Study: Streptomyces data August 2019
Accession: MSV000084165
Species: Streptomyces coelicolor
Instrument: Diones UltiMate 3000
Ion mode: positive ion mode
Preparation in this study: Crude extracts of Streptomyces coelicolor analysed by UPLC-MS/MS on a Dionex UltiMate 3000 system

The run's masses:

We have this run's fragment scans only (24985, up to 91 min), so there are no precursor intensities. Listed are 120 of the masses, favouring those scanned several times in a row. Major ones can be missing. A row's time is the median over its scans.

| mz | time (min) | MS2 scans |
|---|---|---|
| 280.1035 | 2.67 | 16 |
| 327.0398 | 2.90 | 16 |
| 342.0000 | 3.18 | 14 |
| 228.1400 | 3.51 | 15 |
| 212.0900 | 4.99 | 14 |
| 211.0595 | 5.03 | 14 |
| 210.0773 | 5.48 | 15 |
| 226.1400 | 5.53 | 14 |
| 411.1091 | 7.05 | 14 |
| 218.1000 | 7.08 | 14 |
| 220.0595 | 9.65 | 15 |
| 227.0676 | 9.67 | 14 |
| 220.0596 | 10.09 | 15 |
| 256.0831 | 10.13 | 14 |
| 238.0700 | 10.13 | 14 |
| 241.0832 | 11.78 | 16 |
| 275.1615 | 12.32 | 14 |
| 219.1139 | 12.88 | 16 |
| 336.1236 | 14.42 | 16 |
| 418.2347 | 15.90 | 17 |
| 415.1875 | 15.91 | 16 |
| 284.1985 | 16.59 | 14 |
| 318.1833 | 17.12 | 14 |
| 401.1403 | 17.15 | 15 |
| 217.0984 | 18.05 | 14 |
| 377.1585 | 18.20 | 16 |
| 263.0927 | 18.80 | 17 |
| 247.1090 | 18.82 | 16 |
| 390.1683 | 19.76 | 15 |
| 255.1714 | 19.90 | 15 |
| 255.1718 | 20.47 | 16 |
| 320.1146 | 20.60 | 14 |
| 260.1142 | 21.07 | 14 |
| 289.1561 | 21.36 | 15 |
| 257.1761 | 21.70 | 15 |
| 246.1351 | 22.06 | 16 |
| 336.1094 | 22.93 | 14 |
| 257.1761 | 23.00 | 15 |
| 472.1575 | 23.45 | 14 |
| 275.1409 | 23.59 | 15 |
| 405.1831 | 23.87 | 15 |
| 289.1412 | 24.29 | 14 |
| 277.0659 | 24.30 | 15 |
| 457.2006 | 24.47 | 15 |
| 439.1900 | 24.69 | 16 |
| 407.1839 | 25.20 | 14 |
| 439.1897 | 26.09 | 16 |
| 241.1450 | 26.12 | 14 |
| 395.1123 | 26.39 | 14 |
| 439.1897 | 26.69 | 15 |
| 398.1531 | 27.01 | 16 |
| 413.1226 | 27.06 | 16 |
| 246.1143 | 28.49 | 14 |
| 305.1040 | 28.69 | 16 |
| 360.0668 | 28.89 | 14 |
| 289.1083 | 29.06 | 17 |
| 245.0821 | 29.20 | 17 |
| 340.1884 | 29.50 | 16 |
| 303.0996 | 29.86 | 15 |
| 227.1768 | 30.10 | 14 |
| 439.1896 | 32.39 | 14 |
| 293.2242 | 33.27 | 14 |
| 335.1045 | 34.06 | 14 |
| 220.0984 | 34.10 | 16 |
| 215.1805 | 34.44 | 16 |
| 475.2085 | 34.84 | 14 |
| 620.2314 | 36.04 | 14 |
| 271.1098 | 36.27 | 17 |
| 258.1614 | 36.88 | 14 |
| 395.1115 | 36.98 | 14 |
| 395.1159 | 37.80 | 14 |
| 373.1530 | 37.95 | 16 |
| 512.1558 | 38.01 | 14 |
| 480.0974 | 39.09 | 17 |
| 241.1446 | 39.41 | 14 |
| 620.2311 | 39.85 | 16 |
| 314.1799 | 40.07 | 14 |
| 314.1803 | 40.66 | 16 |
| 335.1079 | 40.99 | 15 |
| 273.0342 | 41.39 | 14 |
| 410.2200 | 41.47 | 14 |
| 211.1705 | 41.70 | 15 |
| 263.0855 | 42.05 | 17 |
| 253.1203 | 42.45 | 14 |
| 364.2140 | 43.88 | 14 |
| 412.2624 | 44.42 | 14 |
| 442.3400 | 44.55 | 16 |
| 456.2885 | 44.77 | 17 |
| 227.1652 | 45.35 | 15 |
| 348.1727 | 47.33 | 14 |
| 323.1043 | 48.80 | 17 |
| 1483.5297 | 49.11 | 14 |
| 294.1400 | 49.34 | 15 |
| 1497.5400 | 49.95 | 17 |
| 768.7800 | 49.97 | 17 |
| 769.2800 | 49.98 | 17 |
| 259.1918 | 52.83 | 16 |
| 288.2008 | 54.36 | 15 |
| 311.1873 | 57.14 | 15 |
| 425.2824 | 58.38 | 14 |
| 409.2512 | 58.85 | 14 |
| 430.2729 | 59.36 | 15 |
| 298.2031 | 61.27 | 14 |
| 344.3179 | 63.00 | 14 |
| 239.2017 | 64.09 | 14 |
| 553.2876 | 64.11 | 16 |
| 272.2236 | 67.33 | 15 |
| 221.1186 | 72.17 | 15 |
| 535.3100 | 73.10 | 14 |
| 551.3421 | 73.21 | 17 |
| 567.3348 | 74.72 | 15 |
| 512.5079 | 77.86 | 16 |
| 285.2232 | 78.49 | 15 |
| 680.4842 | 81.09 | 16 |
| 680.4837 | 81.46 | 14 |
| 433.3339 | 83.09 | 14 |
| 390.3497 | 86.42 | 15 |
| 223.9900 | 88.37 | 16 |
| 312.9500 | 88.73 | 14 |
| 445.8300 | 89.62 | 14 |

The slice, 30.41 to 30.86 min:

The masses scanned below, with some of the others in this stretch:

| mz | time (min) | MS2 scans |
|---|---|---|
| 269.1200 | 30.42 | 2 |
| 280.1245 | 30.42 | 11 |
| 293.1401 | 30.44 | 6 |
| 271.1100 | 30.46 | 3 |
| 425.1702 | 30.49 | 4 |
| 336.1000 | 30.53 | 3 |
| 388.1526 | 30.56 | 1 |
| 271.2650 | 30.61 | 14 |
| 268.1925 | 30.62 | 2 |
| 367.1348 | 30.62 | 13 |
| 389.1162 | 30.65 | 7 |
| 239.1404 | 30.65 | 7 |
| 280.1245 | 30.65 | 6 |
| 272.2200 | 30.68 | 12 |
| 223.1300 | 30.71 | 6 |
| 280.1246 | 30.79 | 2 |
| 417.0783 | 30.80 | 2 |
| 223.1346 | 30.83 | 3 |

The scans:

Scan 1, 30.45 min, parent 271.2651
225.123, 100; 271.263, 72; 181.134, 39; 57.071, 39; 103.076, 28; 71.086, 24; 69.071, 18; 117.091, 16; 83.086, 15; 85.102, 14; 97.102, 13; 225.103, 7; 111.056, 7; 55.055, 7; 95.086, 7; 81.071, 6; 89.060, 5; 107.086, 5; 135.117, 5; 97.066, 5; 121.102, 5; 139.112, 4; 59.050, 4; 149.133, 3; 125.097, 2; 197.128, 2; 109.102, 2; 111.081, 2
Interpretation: C17H35O2+; most likely C17H34O2 as [M+H]+. No structure assigned. Likely class: Fatty Acyls.
Structure candidates for C17H34O2 [M+H]+, most likely first:
- Methyl hexadecanoate, CCCCCCCCCCCCCCCC(=O)OC, p=0.06
- something else, p=0.94

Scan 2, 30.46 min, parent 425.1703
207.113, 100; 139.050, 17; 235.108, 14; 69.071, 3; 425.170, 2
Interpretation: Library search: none. Formula candidates: C21H26N2NaO6+ 0.10. Small ions: 139.050 C6H7N2O2+.

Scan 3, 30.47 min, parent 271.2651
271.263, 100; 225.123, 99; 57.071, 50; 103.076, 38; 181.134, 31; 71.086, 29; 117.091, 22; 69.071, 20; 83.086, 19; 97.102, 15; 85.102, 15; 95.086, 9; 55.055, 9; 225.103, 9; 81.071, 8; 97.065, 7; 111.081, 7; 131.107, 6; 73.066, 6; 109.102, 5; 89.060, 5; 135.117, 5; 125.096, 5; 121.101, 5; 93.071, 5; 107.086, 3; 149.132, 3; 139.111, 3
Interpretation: C17H35O2+; most likely C17H34O2 as [M+H]+. No structure assigned. Likely class: Fatty Acyls.
Structure candidates for C17H34O2 [M+H]+, most likely first:
- Methyl hexadecanoate, CCCCCCCCCCCCCCCC(=O)OC, p=0.37
- something else, p=0.63

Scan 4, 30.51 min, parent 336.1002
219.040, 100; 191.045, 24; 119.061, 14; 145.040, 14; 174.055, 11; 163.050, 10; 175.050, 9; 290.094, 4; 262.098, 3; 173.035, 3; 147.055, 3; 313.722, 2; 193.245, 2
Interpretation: C18H14N3O4+; most likely C18H13N3O4 as [M+H]+. No structure assigned.

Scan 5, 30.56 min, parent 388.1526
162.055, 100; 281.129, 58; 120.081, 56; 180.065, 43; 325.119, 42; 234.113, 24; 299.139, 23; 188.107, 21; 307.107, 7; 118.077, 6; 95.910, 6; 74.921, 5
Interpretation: Best ion formula, uncertain: C19H22N3O6+.

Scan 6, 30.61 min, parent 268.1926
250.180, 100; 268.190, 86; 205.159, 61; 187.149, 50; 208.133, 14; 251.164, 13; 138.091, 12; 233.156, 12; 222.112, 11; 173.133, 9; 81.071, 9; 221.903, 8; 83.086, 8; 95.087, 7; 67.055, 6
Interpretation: Ion formula C15H26NO3+; adduct and structure open.

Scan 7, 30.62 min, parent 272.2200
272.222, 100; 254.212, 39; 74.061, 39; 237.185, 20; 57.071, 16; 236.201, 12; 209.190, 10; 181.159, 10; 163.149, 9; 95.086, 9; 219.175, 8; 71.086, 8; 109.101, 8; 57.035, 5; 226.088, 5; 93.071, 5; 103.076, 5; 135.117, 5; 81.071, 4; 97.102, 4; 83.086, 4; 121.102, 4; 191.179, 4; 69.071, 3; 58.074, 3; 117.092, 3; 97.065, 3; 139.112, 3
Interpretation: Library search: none. No formula scored well. Small ions: 71.086 C5H11+, 69.071 C5H9+, 57.035 C3H5O+.

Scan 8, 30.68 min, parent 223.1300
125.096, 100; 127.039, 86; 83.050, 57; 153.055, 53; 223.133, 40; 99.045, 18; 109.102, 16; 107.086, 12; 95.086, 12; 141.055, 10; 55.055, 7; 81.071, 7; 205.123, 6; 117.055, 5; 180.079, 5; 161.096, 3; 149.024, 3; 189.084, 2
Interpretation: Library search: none. No formula scored well. Small ions: 109.102 C8H13+, 99.045 C5H7O2+, 95.086 C7H11+, 83.050 C5H7O+, 81.071 C6H9+.

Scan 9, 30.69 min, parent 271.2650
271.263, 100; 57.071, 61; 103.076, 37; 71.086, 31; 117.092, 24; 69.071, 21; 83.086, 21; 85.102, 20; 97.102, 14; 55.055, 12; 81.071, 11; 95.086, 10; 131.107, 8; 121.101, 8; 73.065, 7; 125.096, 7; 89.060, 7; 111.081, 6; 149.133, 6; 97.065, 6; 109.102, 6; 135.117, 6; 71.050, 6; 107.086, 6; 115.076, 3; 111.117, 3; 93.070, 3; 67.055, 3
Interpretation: C17H35O2+; most likely C17H34O2 as [M+H]+. No structure assigned. Likely class: Fatty Acyls.
Structure candidates for C17H34O2 [M+H]+, most likely first:
- Methyl hexadecanoate, CCCCCCCCCCCCCCCC(=O)OC, p=0.38
- something else, p=0.62

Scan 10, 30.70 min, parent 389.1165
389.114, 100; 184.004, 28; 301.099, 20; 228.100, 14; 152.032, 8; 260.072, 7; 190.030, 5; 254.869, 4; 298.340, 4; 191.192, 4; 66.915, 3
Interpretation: C17H22N2NaO5S+; most likely C17H22N2O5S as [M+Na]+. No structure assigned.

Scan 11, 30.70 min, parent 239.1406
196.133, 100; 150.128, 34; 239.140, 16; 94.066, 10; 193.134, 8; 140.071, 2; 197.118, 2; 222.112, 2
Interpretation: C12H19N2O3+ fits the precursor's mass; [M+H]+ of C12H18N2O3. Structure not assigned.

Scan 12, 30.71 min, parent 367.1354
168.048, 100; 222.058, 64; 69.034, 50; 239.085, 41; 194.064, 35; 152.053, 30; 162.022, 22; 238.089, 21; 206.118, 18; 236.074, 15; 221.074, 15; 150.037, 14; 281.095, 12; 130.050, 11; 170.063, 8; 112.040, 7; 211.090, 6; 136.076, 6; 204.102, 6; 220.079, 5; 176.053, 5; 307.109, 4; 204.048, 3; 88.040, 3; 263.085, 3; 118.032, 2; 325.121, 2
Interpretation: C17H23N2O5S+; most likely C17H22N2O5S as [M+H]+. No structure assigned. Likely class: Carboxylic acids and derivatives.

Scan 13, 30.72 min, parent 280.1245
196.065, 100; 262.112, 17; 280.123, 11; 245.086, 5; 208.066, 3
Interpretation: C12H18N5OS+; most likely C12H17N5OS as [M+H]+. No structure assigned.
Structure candidates for C12H17N5OS [M+H]+, most likely first:
- CSc1nc(NCC=C(C)CO)c2c(ncn2C)n1, p=0.19
- CSc1nc(NCC=C(C)CO)c2ncn(C)c2n1 (in silico), p=0.06
- CSc1nc(N(C)CC=C(C)CO)c2[nH]cnc2n1 (in silico), p=0.04
- something else, p=0.71

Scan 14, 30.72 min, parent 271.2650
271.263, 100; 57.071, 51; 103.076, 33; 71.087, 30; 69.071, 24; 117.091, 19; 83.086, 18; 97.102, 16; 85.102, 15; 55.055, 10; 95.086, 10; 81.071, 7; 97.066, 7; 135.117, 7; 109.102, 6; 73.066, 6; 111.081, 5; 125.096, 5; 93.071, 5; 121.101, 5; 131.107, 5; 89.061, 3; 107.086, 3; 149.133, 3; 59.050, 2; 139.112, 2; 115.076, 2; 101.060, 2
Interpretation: C17H35O2+; most likely C17H34O2 as [M+H]+. No structure assigned. Likely class: Fatty Acyls.
Structure candidates for C17H34O2 [M+H]+, most likely first:
- Methyl hexadecanoate, CCCCCCCCCCCCCCCC(=O)OC, p=0.38
- something else, p=0.62

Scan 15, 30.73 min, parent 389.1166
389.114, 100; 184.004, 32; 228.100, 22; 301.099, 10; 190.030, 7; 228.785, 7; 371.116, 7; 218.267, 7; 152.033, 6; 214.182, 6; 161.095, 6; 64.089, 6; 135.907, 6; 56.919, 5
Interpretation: C17H22N2NaO5S+; most likely C17H22N2O5S as [M+Na]+. No structure assigned. Likely class: Carboxylic acids and derivatives.

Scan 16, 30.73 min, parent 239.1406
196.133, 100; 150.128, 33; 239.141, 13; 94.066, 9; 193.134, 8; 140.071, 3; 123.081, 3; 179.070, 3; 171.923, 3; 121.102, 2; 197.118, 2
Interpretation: Level 4: C12H18N2O3 | [M+H]+.

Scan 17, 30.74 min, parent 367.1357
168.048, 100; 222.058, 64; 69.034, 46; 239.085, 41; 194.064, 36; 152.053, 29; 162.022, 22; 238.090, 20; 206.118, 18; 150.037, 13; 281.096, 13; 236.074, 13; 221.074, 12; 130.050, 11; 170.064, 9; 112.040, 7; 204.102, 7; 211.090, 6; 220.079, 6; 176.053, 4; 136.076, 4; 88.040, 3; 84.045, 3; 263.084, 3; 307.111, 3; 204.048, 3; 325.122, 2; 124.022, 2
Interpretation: C17H23N2O5S+; most likely C17H22N2O5S as [M+H]+. No structure assigned. Likely class: Carboxylic acids and derivatives.

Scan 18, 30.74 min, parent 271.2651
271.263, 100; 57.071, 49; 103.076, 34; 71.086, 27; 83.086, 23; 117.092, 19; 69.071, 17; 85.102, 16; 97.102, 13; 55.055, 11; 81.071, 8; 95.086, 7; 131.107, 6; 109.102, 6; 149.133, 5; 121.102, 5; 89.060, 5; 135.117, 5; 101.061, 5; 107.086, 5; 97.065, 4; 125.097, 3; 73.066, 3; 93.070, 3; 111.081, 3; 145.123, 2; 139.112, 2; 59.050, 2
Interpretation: C17H35O2+; most likely C17H34O2 as [M+H]+. No structure assigned. Likely class: Fatty Acyls.
Structure candidates for C17H34O2 [M+H]+, most likely first:
- Methyl hexadecanoate, CCCCCCCCCCCCCCCC(=O)OC, p=0.38
- something else, p=0.62

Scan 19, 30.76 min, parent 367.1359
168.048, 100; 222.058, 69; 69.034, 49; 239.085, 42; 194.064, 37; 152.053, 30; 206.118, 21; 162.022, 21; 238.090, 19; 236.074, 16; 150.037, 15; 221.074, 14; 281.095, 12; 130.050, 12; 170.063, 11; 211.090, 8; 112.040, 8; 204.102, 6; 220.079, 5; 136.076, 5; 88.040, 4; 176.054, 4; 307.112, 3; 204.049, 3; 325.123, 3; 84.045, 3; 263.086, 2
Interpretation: C17H23N2O5S+; most likely C17H22N2O5S as [M+H]+. No structure assigned. Likely class: Carboxylic acids and derivatives.

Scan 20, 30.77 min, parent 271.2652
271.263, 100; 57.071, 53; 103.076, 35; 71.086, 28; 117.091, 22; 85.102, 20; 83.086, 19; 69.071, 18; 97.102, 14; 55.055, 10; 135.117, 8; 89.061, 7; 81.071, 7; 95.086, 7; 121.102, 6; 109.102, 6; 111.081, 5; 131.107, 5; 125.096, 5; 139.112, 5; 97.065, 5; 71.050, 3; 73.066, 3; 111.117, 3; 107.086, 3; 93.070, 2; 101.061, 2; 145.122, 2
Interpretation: C17H35O2+; most likely C17H34O2 as [M+H]+. No structure assigned. Likely class: Fatty Acyls.
Structure candidates for C17H34O2 [M+H]+, most likely first:
- Methyl hexadecanoate, CCCCCCCCCCCCCCCC(=O)OC, p=0.38
- something else, p=0.62

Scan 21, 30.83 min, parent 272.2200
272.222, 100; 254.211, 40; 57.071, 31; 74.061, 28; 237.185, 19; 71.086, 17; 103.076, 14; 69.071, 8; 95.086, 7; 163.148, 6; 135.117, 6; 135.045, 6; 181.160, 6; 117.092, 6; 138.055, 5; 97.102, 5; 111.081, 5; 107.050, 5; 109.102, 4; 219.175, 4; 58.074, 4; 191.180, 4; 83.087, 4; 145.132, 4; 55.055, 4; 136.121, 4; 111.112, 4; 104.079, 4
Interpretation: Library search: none. No formula scored well. Small ions: 71.086 C5H11+, 69.071 C5H9+.

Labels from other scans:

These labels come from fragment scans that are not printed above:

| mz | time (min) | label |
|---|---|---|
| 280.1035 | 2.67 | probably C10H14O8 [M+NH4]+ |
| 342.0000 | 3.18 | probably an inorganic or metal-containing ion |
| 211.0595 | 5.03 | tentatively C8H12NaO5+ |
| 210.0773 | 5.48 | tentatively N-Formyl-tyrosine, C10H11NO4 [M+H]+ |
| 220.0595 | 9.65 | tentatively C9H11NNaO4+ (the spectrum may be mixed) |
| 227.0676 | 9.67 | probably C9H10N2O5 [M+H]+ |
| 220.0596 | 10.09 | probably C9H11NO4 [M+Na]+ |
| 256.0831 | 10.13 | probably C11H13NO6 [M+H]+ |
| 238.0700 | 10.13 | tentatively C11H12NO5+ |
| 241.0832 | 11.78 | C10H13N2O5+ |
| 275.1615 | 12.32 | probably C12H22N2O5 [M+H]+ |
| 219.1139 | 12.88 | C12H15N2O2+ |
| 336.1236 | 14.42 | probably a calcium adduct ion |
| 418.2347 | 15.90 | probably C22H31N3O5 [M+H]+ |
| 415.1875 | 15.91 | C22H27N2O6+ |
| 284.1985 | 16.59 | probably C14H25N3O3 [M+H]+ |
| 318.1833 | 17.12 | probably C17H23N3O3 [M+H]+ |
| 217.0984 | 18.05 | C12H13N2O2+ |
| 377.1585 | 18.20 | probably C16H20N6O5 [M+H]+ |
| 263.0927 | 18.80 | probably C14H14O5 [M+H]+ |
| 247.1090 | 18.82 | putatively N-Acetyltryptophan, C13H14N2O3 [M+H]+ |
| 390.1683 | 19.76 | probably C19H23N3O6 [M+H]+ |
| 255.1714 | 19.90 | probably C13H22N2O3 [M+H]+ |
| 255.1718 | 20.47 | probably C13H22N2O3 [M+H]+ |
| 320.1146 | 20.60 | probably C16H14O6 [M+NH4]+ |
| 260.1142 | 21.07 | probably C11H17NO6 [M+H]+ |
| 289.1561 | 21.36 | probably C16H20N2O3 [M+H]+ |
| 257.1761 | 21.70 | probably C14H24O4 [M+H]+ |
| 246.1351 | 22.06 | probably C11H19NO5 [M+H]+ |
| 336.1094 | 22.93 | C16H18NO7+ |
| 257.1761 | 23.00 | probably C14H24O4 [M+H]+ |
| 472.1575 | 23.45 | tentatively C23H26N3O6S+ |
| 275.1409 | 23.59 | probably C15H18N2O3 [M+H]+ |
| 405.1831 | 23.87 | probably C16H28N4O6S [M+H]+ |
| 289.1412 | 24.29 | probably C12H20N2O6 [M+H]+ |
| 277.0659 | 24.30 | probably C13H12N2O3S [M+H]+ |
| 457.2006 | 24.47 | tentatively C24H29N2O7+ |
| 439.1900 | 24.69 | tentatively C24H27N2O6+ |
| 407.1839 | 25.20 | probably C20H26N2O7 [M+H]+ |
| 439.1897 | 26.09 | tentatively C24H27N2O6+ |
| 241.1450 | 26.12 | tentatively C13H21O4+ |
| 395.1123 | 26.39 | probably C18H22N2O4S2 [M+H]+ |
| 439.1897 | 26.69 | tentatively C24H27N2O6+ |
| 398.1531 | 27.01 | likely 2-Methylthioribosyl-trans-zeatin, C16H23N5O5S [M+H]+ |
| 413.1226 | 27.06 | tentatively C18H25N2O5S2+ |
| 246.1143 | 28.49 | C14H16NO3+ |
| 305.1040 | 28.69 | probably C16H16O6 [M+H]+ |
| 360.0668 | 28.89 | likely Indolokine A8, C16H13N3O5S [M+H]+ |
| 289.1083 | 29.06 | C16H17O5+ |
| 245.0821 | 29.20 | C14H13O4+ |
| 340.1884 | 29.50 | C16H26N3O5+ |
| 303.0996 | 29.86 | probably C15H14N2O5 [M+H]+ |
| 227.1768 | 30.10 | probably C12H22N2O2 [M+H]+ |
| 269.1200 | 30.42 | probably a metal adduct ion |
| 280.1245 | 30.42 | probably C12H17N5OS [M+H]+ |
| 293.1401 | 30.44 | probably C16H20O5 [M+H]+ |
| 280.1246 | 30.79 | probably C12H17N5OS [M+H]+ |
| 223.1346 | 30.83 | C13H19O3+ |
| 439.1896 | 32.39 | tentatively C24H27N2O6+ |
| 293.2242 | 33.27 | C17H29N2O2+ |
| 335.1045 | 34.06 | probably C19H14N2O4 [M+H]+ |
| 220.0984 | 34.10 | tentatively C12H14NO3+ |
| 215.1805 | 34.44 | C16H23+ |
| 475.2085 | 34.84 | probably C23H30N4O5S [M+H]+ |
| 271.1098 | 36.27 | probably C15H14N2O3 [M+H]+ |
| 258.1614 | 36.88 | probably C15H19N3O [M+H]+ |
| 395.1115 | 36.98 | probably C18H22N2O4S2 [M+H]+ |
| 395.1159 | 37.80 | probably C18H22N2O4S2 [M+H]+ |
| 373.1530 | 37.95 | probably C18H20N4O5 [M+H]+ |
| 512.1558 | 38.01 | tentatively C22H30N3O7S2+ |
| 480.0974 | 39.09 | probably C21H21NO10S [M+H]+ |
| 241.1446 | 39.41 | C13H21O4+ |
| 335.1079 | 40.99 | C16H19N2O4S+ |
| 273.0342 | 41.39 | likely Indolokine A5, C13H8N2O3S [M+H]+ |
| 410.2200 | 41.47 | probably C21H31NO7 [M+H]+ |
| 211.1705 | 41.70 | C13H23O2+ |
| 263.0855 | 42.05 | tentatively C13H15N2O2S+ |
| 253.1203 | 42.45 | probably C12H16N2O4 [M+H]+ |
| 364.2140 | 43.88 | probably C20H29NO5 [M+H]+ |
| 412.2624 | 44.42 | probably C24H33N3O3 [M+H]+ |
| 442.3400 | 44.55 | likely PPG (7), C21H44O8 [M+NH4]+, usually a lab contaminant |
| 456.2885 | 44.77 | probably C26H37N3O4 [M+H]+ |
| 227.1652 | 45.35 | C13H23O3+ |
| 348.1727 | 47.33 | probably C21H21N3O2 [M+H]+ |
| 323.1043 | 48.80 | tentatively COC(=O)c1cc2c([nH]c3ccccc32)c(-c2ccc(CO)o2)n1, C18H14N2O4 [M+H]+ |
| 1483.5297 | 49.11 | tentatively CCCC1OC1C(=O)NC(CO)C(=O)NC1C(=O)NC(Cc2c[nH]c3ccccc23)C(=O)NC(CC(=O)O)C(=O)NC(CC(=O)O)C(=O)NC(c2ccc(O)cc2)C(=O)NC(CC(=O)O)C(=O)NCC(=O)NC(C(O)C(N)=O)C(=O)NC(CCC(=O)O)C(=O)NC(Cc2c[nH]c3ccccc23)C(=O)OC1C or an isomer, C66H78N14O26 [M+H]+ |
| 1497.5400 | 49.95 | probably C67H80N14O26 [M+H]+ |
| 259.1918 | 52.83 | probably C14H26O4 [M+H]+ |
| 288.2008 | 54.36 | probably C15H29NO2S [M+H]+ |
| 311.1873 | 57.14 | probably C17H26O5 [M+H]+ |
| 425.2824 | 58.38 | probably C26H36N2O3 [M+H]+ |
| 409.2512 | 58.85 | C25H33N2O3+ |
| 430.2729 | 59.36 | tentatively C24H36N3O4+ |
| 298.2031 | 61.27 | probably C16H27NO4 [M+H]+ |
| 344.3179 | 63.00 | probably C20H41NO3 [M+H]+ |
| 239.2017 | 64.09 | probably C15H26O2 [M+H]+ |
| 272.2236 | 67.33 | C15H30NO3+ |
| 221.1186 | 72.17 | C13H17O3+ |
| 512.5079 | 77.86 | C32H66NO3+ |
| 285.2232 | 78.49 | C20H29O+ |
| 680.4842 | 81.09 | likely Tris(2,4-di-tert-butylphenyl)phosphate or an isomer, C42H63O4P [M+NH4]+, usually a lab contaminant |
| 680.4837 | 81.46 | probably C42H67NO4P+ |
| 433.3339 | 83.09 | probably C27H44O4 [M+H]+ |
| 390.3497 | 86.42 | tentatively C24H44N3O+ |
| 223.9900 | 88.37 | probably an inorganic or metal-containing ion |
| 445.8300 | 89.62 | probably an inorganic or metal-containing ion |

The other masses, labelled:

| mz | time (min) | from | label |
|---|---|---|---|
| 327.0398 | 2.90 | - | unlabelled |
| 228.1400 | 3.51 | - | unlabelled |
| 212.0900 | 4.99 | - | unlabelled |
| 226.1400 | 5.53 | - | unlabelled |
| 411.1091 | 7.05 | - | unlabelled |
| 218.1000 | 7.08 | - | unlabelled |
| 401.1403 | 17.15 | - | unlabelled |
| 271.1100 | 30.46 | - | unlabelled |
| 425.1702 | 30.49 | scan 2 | unlabelled |
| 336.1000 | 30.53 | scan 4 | probably C18H13N3O4 [M+H]+ |
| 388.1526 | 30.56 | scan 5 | tentatively C19H22N3O6+ |
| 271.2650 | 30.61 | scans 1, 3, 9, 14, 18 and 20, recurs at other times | probably C17H34O2 [M+H]+ (perhaps background, or a peak's tail) |
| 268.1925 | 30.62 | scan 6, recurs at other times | C15H26NO3+ (perhaps background, or a peak's tail) |
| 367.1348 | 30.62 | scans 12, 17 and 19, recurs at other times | probably C17H22N2O5S [M+H]+ (perhaps background, or a peak's tail) |
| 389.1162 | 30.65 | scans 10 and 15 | probably C17H22N2O5S [M+Na]+ |
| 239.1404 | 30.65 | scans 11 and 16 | probably C12H18N2O3 [M+H]+ |
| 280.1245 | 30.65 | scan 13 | probably C12H17N5OS [M+H]+ |
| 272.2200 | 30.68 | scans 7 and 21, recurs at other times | unlabelled (perhaps background, or a peak's tail) |
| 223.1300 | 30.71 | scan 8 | unlabelled |
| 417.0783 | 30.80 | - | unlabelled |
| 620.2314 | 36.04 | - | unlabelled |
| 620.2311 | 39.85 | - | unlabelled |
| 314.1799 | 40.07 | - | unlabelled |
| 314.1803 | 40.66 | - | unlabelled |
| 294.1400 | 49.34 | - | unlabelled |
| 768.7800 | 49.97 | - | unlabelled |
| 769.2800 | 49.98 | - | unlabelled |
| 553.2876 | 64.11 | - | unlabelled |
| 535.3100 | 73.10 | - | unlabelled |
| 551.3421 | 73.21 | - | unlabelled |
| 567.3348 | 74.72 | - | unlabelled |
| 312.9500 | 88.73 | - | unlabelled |